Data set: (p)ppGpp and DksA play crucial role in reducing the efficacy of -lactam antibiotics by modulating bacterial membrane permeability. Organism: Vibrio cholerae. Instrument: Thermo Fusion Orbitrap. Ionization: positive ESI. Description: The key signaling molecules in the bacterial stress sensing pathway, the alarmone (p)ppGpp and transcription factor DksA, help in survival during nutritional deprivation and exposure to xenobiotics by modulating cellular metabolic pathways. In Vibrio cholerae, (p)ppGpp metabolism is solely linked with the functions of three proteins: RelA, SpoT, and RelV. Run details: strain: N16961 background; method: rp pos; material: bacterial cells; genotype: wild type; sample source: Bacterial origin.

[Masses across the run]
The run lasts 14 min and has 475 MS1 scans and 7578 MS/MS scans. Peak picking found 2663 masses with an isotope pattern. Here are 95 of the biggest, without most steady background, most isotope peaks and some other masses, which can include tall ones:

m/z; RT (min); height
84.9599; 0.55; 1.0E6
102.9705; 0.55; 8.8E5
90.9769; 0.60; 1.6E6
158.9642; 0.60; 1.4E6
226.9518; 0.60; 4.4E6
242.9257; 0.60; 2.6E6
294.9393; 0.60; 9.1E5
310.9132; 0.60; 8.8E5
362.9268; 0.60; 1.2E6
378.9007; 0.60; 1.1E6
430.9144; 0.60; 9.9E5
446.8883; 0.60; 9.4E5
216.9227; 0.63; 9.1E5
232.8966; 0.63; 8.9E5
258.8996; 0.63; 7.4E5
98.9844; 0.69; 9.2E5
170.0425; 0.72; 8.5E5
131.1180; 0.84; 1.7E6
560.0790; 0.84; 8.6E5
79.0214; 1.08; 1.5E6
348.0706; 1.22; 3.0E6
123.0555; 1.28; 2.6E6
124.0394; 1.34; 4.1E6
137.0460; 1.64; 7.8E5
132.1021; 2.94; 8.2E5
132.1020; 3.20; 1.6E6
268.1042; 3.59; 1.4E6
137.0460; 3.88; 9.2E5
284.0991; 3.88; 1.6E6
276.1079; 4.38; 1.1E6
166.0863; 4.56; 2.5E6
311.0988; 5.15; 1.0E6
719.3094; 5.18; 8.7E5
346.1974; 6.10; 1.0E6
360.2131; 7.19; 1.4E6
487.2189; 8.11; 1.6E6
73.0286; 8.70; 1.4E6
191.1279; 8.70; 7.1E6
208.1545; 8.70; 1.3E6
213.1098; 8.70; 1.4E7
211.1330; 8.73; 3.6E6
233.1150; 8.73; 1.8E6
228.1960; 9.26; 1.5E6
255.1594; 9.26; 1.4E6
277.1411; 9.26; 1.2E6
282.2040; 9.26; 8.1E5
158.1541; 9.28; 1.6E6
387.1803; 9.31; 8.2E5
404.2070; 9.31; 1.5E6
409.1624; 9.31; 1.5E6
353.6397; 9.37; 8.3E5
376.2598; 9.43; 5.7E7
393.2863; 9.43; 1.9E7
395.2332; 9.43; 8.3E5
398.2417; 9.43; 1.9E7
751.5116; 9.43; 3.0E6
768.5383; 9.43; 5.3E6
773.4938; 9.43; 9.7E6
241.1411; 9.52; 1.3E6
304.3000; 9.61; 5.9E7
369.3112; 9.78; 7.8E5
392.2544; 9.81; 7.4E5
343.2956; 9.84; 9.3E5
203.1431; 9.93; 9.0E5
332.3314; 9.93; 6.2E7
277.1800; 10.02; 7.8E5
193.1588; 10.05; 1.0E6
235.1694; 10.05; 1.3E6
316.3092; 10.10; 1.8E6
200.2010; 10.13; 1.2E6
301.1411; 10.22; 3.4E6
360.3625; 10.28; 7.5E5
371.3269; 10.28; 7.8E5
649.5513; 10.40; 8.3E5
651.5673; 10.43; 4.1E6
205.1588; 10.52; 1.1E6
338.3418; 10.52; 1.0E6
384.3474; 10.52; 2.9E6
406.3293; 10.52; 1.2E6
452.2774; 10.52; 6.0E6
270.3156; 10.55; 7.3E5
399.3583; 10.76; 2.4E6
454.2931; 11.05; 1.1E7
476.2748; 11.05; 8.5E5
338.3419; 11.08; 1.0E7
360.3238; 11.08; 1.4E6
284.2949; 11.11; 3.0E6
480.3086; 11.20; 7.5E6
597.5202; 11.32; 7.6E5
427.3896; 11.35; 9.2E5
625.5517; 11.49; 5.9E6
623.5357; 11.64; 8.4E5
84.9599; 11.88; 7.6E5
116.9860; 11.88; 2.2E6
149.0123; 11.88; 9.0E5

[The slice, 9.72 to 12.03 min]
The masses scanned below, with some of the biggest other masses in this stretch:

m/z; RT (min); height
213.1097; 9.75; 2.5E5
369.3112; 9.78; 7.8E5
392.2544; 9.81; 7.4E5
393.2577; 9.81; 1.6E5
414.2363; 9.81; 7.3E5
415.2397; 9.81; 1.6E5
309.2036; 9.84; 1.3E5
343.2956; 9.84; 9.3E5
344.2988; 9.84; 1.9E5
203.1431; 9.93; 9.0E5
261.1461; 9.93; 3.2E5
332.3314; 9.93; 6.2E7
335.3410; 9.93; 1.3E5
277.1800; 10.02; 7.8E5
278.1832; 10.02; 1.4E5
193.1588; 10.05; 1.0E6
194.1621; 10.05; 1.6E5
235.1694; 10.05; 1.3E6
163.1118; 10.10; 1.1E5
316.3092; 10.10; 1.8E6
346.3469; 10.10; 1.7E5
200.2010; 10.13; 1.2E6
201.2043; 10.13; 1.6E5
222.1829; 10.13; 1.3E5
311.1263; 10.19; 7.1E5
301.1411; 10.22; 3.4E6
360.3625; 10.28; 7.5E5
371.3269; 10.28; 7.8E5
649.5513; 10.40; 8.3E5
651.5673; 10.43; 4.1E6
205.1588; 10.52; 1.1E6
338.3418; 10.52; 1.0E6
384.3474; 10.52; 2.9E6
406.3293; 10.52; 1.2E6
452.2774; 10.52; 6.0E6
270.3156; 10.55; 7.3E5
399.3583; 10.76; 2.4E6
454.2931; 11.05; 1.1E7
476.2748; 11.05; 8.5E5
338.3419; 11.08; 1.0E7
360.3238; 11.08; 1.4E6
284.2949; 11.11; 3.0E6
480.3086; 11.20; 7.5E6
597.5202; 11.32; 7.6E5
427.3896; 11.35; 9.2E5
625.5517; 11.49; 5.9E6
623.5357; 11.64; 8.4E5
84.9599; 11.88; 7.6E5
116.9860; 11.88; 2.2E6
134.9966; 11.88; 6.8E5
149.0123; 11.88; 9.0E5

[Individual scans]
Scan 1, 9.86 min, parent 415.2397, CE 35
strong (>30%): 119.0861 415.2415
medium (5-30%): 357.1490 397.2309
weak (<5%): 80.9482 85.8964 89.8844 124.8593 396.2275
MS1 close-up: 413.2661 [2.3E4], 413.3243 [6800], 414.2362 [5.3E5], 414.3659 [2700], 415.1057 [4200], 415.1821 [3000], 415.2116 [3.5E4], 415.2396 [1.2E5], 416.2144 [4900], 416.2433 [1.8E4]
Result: Tentative composition C25H36O3P+. Possibly formed in the source.

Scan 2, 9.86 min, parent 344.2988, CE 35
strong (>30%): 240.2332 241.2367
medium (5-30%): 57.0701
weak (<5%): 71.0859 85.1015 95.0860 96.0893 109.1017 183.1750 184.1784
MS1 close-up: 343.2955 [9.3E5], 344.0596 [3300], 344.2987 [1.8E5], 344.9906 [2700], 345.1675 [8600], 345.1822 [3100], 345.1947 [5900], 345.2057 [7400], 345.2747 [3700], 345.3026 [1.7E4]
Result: Ion formula C19H39N2O3+; adduct and structure open. What was isolated is the M+1 isotope of that ion.

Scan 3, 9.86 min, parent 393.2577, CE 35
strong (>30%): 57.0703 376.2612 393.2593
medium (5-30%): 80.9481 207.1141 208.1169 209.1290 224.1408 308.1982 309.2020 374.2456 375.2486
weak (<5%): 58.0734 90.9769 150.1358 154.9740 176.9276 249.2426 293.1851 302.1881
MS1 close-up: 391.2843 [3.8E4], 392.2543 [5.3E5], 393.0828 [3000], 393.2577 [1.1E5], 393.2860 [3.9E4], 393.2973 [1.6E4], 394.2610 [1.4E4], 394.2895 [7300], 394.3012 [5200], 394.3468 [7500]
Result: Tentative composition C21H34N3O4+. What was isolated is the M+1 isotope of that ion.

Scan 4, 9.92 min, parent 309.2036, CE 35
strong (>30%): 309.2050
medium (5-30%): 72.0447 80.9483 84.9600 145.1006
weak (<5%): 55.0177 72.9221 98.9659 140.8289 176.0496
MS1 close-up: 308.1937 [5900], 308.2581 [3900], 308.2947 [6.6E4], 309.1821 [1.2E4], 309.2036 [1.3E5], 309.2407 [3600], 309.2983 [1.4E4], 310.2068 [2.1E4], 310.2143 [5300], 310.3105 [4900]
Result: Small ions: 72.0447 C3H6NO+, 55.0177 C3H3O+.

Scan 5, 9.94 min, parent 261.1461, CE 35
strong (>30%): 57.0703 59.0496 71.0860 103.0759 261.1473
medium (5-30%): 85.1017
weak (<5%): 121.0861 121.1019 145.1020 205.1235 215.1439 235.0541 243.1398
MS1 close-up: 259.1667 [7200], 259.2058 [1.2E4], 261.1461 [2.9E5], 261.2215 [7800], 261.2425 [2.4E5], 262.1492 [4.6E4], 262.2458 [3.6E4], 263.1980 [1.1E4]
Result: Ion formula C14H22NaO3+; adduct and structure open. This ion alone may not settle the call.

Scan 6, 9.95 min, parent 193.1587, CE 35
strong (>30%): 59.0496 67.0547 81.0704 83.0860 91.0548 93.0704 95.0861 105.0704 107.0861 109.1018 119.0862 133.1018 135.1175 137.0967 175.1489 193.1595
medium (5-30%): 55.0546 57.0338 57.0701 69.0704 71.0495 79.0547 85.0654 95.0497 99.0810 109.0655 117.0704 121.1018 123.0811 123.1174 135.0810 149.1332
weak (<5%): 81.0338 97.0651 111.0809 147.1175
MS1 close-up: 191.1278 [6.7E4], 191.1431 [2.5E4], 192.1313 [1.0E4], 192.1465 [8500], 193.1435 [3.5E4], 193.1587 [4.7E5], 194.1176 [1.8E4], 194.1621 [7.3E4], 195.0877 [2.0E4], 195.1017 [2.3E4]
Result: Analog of b-Caryophyllene oxide (C=C1CCC2OC2(C)CCC2C1CC2(C)C); mass difference -28.0313, -C2H4. Formula C13H20O, [M+H]+. The link is tentative.

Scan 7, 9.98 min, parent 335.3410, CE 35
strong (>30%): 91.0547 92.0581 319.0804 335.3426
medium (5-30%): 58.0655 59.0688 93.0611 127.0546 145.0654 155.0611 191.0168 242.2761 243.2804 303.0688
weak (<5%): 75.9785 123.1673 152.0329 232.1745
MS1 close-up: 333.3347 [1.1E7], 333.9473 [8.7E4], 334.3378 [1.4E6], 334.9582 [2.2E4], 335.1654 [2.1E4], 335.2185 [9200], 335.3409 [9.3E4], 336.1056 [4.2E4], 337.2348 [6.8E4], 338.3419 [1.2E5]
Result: Small ions: 127.0546 C10H7+, 91.0547 C7H7+, 58.0655 C3H8N+. Possible markers: 91.0547 (benzyl or tropylium).

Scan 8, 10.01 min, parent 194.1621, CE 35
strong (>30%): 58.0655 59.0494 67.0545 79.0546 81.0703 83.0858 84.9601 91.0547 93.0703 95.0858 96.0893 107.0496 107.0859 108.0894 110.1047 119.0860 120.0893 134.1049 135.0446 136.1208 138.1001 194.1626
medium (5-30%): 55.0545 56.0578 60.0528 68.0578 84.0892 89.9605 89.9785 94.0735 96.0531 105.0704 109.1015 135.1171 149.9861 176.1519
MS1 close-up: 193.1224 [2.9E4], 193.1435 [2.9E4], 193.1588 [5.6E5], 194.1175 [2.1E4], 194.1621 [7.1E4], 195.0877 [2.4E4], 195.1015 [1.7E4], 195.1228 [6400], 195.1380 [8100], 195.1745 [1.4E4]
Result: Ion formula C13H21O+; adduct and structure open. What was isolated is the M+1 isotope of that ion.

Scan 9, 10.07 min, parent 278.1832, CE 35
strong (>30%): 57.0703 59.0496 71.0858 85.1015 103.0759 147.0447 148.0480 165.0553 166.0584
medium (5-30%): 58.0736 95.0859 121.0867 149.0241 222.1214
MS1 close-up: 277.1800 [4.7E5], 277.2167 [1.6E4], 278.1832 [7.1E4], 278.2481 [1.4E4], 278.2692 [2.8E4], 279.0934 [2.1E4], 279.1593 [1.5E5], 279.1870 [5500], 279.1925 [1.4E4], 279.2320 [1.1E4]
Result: Tentative composition C17H25O3+. What was isolated is the M+1 isotope of that ion.

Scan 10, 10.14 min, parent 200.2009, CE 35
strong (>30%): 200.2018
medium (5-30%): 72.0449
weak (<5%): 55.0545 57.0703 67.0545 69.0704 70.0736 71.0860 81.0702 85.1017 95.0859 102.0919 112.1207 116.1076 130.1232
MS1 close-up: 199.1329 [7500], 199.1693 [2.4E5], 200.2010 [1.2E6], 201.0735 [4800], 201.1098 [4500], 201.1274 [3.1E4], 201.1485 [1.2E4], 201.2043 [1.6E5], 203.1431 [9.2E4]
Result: Likely N,N-Dimethyldecanamide, CCCCCCCCCC(=O)N(C)C (C12H25NO, [M+H]+). Class: Fatty Acyls.
Ranked candidates for C12H25NO [M+H]+: N,N-Dimethyldecanamide, CCCCCCCCCC(=O)N(C)C (0.77); not listed (0.23)

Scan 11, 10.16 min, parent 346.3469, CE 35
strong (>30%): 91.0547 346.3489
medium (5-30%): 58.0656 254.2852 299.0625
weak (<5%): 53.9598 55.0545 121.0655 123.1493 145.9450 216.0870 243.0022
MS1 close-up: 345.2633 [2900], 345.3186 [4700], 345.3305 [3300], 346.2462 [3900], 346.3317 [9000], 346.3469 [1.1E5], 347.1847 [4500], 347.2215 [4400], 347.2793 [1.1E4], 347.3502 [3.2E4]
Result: [M]+ of C24H44N; probably benzyl-dimethyl-pentadecylazanium, CCCCCCCCCCCCCCC[N+](C)(C)Cc1ccccc1 or a near isomer. Class: Benzene and substituted derivatives.

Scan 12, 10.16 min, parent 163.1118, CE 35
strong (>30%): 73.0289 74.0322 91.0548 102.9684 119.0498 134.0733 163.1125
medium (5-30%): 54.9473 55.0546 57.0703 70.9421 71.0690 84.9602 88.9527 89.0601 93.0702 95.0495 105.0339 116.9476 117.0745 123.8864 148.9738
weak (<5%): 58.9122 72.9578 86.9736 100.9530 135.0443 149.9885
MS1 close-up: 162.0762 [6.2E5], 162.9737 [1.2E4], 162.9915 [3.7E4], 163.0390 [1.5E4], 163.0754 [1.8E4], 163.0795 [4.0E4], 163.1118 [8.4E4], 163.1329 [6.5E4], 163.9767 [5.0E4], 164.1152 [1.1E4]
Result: Tentative composition C11H15O+. The spectrum may be mixed.

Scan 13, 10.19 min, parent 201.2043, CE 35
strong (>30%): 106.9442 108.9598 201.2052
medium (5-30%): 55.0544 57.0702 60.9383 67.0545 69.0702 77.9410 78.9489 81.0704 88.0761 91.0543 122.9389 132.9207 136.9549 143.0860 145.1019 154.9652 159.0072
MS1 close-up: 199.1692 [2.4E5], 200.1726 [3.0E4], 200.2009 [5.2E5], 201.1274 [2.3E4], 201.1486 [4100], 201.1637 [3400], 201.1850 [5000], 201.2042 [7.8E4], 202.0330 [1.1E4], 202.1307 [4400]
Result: Tentative composition C12H26NO+. What was isolated is the M+1 isotope of that ion.

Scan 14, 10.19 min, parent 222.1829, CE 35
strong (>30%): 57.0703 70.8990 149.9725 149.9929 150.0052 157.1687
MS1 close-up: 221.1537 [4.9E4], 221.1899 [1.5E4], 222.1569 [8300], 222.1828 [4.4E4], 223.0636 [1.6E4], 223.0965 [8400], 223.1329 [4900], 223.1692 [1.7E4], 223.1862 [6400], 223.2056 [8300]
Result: Comes out with scan 10, and together they fit one molecule, C12H25NO, as [M+H]+ there and [M+Na]+ here. So this ion is probably C12H25NNaO+.

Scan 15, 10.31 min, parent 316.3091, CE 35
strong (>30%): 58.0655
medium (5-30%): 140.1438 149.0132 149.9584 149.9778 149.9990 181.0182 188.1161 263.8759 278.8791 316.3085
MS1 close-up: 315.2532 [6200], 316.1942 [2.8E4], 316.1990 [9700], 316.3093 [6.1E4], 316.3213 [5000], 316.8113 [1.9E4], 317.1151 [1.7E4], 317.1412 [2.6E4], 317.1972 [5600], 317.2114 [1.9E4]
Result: Small ions: 58.0655 C3H8N+. The spectrum may be mixed.

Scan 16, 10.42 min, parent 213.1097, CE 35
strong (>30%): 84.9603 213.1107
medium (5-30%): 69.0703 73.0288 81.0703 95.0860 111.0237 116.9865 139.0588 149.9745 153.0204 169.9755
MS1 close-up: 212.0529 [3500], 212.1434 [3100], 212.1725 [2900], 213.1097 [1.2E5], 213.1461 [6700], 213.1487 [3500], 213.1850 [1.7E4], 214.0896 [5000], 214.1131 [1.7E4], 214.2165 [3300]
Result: Small ions: 73.0288 C3H5O2+, 69.0703 C5H9+.

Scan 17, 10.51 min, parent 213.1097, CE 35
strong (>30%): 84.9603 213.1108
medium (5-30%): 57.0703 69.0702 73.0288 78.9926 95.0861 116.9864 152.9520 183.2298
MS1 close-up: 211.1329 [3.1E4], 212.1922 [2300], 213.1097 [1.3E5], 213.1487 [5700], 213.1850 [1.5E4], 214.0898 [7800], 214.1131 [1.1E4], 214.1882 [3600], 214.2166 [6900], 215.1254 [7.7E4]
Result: Small ions: 73.0288 C3H5O2+, 69.0702 C5H9+, 57.0703 C4H9+.

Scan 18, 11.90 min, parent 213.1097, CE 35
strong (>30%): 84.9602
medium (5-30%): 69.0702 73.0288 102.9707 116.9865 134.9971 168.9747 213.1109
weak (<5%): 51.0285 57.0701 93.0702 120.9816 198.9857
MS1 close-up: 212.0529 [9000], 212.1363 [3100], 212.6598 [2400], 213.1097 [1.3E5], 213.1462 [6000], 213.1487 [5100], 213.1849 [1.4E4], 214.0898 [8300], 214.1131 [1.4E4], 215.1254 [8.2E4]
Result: Small ions: 73.0288 C3H5O2+, 69.0702 C5H9+.

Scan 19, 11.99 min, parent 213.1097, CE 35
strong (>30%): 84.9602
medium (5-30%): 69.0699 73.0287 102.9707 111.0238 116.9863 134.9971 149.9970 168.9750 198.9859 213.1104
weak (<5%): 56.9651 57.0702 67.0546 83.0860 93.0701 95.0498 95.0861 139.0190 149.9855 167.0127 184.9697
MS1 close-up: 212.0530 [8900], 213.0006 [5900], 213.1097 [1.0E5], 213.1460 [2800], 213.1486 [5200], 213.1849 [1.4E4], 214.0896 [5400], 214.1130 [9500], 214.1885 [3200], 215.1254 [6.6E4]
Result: Small ions: 73.0287 C3H5O2+, 69.0699 C5H9+.

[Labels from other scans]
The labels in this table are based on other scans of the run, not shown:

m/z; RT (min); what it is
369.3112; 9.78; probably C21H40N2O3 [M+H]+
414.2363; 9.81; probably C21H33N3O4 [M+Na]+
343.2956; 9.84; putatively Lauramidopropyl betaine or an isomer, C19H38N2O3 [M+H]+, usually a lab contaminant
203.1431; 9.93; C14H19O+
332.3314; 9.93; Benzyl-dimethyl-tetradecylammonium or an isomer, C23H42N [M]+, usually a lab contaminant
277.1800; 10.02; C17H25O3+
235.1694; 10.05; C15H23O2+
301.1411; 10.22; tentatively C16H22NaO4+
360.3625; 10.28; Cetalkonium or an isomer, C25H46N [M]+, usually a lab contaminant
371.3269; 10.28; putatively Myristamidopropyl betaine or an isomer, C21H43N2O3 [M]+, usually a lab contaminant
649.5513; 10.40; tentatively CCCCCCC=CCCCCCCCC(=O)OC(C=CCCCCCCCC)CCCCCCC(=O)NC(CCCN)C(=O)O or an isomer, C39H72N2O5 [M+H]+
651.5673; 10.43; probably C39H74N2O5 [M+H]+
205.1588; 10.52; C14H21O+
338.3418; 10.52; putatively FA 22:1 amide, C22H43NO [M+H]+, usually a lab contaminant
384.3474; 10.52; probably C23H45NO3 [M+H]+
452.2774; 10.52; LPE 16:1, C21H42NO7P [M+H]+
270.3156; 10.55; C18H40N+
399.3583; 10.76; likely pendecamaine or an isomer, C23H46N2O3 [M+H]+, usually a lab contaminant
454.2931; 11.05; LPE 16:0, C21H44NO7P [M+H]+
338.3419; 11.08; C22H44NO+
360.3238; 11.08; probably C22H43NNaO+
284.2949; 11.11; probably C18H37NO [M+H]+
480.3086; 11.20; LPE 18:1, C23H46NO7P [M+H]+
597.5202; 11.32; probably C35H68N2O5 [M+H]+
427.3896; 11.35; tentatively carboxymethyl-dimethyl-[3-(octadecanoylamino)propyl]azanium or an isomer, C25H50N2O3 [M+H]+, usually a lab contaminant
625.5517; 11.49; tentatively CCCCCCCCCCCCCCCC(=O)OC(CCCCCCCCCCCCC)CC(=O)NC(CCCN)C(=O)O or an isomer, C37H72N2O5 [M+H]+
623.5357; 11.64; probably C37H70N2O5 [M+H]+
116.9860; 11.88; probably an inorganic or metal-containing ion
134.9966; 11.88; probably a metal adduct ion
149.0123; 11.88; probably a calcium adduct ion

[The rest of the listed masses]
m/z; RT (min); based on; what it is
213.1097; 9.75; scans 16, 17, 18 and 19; unlabelled
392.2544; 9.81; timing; probably [M+H]+ of the molecule that gives 414.2363 (C21H33N3O4)
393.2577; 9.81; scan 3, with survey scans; probably an isotope peak of 392.2544
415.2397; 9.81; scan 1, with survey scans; probably an isotope peak of 414.2363, and not the ion that its scan alone suggests
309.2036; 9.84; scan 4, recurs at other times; unlabelled (perhaps background, or a peak's tail)
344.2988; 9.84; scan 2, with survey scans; probably an isotope peak of 343.2956
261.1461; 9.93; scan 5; probably C14H22NaO3+
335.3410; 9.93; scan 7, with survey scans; probably an isotope peak of 332.3314
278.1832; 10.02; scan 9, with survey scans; probably an isotope peak of 277.1800
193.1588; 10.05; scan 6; probably C13H20O [M+H]+
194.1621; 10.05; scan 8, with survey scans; probably an isotope peak of 193.1588
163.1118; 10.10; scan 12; tentatively C11H15O+ (the spectrum may be mixed)
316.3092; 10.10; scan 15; unlabelled
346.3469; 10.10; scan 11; likely benzyl-dimethyl-pentadecylazanium or an isomer, C24H44N [M]+, usually a lab contaminant
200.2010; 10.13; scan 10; likely N,N-Dimethyldecanamide, C12H25NO [M+H]+
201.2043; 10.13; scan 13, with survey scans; probably an isotope peak of 200.2010
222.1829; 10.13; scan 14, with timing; probably [M+Na]+ of the molecule that gives 200.2010 (likely N,N-Dimethyldecanamide)
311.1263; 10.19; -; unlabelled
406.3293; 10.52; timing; probably [M+Na]+ of the molecule that gives 384.3474 (C23H45NO3)
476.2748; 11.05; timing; probably [M+Na]+ of the molecule that gives 454.2931 (LPE 16:0)
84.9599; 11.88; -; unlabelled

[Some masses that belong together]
- At 9.81 min, 2 masses probably come from one molecule, C21H33N3O4: 414.2363 [M+Na]+ and 392.2544 [M+H]+.
- At 10.13 min, 2 masses probably come from one molecule, likely N,N-Dimethyldecanamide (C12H25NO): 200.2010 [M+H]+ and 222.1829 [M+Na]+.
- At 10.52 min, 2 masses probably come from one molecule, C23H45NO3: 384.3474 [M+H]+ and 406.3293 [M+Na]+.
- At 11.05 min, 2 masses probably come from one molecule, LPE 16:0 (C21H44NO7P): 454.2931 [M+H]+ and 476.2748 [M+Na]+.